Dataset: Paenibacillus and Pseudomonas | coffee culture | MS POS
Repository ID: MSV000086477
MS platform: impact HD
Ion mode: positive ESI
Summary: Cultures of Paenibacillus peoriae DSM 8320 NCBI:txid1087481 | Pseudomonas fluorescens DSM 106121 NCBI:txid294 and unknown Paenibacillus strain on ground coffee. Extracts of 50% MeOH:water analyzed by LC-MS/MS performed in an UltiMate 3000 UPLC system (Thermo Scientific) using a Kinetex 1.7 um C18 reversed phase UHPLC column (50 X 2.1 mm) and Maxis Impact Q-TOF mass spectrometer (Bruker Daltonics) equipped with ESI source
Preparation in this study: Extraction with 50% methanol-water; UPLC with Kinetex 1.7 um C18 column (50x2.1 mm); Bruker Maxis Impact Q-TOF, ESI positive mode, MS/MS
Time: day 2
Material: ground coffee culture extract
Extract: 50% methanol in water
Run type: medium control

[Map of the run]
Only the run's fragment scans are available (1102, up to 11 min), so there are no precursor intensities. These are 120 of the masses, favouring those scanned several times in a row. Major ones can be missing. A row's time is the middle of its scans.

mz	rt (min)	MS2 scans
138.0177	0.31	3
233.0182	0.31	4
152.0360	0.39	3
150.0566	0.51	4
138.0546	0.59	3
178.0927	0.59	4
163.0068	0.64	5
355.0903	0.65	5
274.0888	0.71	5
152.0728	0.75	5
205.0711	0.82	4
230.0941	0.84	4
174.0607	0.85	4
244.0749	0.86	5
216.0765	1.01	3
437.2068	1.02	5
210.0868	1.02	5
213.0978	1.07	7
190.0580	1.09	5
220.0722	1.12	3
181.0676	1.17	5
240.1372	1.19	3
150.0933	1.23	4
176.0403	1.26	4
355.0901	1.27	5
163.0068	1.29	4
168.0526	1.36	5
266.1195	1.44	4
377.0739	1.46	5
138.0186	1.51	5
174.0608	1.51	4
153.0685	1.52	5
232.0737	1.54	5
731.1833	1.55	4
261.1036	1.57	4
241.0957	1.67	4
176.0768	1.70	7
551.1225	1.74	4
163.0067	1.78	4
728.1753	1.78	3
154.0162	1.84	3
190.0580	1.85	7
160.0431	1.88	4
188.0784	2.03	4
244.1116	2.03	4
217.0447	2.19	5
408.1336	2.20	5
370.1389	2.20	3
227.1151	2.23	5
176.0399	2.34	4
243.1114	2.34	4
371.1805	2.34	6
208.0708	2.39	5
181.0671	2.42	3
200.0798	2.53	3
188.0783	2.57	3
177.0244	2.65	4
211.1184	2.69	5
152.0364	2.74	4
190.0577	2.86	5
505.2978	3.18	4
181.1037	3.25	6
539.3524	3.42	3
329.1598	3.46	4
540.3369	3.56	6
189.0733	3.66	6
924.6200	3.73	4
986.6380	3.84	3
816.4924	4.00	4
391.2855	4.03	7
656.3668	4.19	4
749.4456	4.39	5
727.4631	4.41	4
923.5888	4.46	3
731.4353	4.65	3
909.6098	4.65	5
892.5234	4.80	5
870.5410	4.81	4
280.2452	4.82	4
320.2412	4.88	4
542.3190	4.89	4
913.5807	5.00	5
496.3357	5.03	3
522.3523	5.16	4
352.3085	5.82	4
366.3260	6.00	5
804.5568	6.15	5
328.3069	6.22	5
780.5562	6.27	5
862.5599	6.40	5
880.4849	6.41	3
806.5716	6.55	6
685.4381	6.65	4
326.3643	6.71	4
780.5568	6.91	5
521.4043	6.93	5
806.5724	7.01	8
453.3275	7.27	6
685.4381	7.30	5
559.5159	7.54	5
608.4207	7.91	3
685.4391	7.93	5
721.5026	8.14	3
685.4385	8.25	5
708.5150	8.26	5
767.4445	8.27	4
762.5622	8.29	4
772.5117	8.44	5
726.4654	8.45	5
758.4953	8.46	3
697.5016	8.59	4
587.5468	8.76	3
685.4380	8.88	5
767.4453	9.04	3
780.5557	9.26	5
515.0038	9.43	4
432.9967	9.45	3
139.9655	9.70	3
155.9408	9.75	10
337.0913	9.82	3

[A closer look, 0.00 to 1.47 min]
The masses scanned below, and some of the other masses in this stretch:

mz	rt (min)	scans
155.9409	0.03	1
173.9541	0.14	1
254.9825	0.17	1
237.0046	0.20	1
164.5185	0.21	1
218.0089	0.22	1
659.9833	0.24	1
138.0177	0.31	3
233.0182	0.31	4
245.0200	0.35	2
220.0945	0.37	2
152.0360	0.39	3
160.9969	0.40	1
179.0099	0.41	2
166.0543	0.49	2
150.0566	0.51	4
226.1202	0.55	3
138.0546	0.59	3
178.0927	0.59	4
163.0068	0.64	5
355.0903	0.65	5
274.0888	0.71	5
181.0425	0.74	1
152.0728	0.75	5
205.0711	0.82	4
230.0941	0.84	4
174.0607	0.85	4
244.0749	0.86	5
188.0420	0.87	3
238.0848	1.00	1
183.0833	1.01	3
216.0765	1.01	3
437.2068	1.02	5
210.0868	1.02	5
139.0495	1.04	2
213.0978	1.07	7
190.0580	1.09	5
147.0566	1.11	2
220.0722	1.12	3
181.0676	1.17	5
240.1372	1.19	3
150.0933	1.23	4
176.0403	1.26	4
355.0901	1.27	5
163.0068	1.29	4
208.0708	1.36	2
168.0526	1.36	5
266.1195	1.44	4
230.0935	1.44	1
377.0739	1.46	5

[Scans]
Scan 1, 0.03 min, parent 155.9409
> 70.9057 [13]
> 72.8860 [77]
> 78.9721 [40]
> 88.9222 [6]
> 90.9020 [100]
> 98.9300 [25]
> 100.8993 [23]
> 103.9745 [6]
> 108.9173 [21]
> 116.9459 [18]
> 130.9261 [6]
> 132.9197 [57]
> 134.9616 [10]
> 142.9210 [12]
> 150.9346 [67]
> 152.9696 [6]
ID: Reads as inorganic or metal-containing ion. Estimated probability 0.80.

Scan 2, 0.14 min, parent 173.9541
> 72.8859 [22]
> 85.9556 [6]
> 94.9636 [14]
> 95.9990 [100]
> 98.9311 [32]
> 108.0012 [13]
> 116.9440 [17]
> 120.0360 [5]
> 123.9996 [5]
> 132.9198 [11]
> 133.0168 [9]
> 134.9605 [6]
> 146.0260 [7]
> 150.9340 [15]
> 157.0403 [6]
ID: Reads as inorganic or metal-containing ion. A better scan would help confirm this. Estimated probability 0.73.

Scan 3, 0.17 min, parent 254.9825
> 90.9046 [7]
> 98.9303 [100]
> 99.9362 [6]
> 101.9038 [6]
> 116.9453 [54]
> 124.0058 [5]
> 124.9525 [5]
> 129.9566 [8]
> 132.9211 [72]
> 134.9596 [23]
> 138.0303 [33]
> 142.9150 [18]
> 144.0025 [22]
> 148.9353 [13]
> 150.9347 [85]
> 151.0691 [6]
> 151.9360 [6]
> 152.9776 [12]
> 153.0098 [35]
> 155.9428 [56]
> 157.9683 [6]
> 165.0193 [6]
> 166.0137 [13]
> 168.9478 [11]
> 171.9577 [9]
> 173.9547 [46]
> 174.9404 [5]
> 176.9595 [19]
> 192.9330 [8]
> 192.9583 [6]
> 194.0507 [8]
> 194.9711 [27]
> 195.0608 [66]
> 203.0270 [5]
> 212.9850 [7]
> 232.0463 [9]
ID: Reads as inorganic or metal-containing ion. Estimated probability 0.80.

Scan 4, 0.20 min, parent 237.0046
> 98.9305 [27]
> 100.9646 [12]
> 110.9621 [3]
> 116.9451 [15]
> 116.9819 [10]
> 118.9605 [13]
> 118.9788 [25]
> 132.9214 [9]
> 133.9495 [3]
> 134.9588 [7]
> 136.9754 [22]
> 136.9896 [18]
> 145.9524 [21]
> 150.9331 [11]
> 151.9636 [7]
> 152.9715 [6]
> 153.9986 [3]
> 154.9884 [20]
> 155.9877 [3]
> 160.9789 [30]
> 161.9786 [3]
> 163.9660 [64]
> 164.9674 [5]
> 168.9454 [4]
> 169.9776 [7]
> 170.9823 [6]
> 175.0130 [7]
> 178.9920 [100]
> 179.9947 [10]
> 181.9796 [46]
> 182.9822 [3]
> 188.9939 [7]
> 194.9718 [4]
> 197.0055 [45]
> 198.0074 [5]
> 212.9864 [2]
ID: Reads as inorganic or metal-containing ion. Estimated probability 0.80.

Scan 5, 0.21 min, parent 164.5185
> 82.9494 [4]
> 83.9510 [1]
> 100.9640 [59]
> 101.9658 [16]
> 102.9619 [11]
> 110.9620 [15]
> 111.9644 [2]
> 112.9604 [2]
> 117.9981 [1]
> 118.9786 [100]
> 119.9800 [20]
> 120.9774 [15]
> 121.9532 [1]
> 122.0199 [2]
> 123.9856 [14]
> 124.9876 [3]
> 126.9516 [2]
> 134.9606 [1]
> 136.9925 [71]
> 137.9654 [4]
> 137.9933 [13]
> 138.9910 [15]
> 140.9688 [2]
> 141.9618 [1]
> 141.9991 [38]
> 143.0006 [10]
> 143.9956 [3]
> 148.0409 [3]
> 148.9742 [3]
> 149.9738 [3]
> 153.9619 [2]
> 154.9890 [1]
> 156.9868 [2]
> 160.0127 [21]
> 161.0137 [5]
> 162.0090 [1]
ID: Reads as inorganic or metal-containing ion. Estimated probability 0.80.

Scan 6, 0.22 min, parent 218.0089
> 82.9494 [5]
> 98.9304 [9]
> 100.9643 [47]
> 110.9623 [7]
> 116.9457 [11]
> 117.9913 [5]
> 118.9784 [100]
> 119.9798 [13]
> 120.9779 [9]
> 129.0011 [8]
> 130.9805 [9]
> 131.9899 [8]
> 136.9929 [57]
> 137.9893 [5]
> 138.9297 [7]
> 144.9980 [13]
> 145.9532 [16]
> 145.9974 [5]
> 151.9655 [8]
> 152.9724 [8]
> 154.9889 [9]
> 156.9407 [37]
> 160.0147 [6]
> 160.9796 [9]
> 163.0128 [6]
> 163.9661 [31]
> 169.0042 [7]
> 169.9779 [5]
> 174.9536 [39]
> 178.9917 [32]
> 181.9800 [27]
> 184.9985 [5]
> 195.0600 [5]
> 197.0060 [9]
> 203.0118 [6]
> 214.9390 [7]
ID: Reads as inorganic or metal-containing ion. Estimated probability 0.80.

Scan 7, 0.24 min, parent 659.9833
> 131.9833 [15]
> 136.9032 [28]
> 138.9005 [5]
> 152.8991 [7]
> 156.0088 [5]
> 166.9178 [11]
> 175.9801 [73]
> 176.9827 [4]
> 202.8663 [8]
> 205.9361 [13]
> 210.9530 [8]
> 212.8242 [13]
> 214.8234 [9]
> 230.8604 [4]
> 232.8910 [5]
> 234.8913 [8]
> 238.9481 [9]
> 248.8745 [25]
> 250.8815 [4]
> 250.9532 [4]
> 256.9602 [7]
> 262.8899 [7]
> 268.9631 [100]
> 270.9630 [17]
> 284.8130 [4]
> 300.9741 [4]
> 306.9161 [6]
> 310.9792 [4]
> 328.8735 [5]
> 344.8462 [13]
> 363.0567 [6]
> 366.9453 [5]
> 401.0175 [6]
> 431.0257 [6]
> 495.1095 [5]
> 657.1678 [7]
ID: Reads as inorganic or metal-containing ion. Estimated probability 0.80.

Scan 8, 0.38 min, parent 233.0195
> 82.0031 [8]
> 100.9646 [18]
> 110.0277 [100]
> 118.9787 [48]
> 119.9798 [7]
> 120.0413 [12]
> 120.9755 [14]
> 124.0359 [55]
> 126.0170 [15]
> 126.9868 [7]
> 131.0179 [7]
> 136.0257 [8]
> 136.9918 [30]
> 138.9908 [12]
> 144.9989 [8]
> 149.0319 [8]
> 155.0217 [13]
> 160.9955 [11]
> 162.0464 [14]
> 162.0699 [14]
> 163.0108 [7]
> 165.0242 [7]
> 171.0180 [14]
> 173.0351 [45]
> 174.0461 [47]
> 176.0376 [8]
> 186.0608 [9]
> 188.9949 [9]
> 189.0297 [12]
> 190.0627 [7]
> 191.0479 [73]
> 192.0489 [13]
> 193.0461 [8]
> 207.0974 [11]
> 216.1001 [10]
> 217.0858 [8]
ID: Probably not a sample metabolite as such: calcium adduct ion, CaC10H11NOS+. Estimated probability 0.57.

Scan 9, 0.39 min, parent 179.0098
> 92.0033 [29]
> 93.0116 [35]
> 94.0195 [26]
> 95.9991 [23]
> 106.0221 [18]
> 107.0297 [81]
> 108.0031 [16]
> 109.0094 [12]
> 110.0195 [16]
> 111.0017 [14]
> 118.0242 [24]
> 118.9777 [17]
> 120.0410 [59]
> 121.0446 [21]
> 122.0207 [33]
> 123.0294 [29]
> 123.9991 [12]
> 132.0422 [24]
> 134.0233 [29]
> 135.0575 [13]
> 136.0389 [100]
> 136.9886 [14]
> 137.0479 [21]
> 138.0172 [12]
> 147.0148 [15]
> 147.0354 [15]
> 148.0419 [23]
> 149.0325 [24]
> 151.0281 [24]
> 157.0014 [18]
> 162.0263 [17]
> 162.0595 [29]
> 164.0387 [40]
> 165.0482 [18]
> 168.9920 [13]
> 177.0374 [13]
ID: Reads as inorganic or metal-containing ion. A better scan would help confirm this. Estimated probability 0.50.

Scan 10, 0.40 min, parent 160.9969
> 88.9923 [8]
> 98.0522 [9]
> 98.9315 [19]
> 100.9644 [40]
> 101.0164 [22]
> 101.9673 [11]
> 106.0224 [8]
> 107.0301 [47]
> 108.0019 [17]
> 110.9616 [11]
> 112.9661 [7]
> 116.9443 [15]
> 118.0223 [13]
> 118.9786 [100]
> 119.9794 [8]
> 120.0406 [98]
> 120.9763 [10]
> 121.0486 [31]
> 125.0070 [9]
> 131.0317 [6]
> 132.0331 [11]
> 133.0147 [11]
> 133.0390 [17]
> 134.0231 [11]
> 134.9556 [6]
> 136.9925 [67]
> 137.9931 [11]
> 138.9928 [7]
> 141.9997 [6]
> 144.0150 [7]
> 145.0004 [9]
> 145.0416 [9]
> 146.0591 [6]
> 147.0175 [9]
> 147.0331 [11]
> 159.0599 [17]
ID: Reads as inorganic or metal-containing ion. A better scan would help confirm this. Estimated probability 0.73.

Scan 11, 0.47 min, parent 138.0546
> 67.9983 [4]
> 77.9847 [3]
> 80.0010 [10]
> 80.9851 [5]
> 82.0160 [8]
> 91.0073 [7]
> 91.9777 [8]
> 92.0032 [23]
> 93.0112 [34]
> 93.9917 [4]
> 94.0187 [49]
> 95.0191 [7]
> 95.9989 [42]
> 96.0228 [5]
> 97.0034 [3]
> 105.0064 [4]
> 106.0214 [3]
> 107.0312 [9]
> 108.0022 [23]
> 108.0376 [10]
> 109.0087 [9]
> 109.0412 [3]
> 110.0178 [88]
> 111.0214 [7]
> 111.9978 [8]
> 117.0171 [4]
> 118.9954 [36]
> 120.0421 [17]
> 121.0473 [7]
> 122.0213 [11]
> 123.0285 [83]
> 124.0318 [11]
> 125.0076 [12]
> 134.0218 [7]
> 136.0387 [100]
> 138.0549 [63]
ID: Tentative composition C7H8NO2+. A better scan would help confirm this. Much of the strong signal is not assigned to this ion.

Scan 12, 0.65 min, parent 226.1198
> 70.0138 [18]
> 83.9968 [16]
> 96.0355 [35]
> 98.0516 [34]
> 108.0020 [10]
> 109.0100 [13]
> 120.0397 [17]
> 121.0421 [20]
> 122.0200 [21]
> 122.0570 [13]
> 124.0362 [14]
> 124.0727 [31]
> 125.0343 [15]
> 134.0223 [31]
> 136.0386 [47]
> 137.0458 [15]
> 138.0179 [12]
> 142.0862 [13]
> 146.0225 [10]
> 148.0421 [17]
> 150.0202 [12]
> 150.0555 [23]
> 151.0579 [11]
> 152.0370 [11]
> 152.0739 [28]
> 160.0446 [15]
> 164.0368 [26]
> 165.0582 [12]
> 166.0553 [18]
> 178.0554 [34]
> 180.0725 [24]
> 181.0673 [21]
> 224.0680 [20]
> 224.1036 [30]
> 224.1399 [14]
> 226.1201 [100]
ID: Tentative composition C10H16N3O3+. Much of the strong signal is not assigned to this ion.

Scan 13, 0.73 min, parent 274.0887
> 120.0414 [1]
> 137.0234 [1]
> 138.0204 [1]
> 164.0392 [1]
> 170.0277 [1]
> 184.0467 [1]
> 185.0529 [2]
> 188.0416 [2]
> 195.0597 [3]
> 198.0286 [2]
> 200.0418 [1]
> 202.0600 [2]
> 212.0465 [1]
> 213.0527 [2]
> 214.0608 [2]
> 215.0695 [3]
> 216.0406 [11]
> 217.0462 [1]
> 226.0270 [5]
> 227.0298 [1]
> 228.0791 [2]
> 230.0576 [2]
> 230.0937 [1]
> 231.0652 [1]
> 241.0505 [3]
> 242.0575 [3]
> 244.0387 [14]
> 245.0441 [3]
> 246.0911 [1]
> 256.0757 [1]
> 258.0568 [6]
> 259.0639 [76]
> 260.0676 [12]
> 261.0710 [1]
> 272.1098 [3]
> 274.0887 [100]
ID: Tentative formulas, best first: C18H12NO2+ 0.44. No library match.

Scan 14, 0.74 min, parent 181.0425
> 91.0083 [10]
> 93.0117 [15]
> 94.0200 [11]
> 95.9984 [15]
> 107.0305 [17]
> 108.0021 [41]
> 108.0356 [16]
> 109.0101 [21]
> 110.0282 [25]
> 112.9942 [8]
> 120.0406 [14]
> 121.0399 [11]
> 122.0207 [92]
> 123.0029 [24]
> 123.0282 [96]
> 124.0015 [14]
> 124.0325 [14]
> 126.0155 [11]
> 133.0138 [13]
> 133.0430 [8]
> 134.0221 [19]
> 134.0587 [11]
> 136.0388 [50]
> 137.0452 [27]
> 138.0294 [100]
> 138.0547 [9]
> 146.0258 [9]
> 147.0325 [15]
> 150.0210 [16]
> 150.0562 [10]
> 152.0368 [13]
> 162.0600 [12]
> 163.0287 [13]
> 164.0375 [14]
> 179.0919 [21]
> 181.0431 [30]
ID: Formula: undetermined. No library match.

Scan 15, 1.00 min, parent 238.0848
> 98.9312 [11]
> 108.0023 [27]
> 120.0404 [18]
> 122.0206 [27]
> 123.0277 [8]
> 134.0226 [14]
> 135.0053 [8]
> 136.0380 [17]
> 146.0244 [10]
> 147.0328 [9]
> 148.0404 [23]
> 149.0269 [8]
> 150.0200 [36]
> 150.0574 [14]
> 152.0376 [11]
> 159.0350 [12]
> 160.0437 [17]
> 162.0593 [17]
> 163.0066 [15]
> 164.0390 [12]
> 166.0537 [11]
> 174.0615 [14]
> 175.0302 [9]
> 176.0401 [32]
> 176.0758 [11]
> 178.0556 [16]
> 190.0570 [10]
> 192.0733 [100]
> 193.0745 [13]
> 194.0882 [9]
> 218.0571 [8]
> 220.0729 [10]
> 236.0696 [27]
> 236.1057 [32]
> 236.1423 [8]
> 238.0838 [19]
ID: Tentative composition C10H12N3O4+. Another ion of the same compound would help confirm this. Much of the strong signal is not assigned to this ion.

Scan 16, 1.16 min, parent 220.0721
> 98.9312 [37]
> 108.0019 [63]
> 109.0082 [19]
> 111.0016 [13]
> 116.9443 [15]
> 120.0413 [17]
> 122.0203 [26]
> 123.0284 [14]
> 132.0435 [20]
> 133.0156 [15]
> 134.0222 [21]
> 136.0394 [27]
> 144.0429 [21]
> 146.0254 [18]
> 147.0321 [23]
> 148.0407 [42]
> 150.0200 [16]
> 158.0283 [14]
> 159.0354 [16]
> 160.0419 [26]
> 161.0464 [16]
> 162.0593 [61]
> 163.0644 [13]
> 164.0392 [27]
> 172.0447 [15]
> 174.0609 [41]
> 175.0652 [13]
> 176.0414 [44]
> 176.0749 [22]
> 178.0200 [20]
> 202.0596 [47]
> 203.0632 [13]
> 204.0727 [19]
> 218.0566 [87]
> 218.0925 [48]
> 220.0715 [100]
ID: Ion C10H10N3O3+, likely [M+H]+ of C10H9N3O3; structure open. Much of the strong signal is not assigned to this ion.

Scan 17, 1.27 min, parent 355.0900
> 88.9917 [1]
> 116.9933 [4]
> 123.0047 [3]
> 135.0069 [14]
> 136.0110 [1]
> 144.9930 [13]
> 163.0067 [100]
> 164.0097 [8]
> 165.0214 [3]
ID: Tentative formulas, best first: C16H14F3N2O4+ 0.17. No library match.

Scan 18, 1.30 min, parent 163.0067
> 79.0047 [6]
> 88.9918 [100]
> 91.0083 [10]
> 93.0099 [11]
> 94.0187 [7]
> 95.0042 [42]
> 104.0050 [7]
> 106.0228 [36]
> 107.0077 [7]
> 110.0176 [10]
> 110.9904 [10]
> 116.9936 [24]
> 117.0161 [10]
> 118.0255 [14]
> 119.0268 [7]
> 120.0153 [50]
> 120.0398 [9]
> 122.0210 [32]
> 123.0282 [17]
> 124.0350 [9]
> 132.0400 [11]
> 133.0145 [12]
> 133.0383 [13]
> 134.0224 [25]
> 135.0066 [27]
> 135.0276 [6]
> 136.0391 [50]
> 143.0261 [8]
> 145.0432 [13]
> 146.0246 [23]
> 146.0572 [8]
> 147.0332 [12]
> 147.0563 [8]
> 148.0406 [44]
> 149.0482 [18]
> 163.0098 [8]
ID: Reads as metal adduct ion. Estimated probability 0.54.

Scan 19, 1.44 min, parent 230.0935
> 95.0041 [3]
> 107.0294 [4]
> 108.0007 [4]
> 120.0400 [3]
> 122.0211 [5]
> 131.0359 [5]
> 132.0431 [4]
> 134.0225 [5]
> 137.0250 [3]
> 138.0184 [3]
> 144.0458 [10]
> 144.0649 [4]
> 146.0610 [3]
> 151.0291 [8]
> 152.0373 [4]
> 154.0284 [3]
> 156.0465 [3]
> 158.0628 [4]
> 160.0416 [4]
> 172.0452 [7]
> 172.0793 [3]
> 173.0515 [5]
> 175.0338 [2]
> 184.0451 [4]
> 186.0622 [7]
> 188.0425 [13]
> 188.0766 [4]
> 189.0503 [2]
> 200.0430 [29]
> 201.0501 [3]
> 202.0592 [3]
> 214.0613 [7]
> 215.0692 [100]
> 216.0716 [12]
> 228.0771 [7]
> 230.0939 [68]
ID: Tentative composition C12H12N3O2+. Estimated probability 0.57.
Peak assignments: 230.0939 C12H12N3O2+ precursor; 215.0692 C11H9N3O2+•; 214.0613 C11H8N3O2+ (CH4 lost); 134.0225 C7H4NO2+ (C5H8N2 lost)

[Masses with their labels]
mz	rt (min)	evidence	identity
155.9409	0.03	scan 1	probably an inorganic or metal-containing ion
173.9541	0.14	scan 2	probably an inorganic or metal-containing ion
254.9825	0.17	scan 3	probably an inorganic or metal-containing ion
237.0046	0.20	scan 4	probably an inorganic or metal-containing ion
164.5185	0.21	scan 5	probably an inorganic or metal-containing ion
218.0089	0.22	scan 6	probably an inorganic or metal-containing ion
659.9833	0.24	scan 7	probably an inorganic or metal-containing ion
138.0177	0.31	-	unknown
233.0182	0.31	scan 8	probably a calcium adduct ion
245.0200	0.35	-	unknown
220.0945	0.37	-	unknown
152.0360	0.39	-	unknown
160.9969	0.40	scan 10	probably an inorganic or metal-containing ion
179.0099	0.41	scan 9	probably an inorganic or metal-containing ion
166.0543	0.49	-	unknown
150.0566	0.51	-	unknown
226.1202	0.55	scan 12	tentatively C10H16N3O3+ (the spectrum may be mixed)
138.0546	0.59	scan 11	tentatively C7H8NO2+ (the spectrum may be mixed)
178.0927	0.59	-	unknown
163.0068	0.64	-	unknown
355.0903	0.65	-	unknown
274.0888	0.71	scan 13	unknown
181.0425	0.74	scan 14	unknown
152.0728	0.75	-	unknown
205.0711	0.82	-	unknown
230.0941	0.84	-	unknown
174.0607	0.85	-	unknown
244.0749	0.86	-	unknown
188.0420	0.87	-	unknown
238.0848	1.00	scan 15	tentatively C10H12N3O4+ (the spectrum may be mixed)
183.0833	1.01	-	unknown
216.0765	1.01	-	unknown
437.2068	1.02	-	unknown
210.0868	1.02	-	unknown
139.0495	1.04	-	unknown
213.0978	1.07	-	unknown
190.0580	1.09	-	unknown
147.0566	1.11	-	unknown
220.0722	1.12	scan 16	probably C10H9N3O3 [M+H]+ (the spectrum may be mixed)
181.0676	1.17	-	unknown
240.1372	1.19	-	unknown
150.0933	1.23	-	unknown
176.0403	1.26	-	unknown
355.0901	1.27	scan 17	unknown
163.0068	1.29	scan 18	probably a metal adduct ion
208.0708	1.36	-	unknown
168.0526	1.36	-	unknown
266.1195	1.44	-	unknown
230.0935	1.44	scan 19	tentatively C12H12N3O2+
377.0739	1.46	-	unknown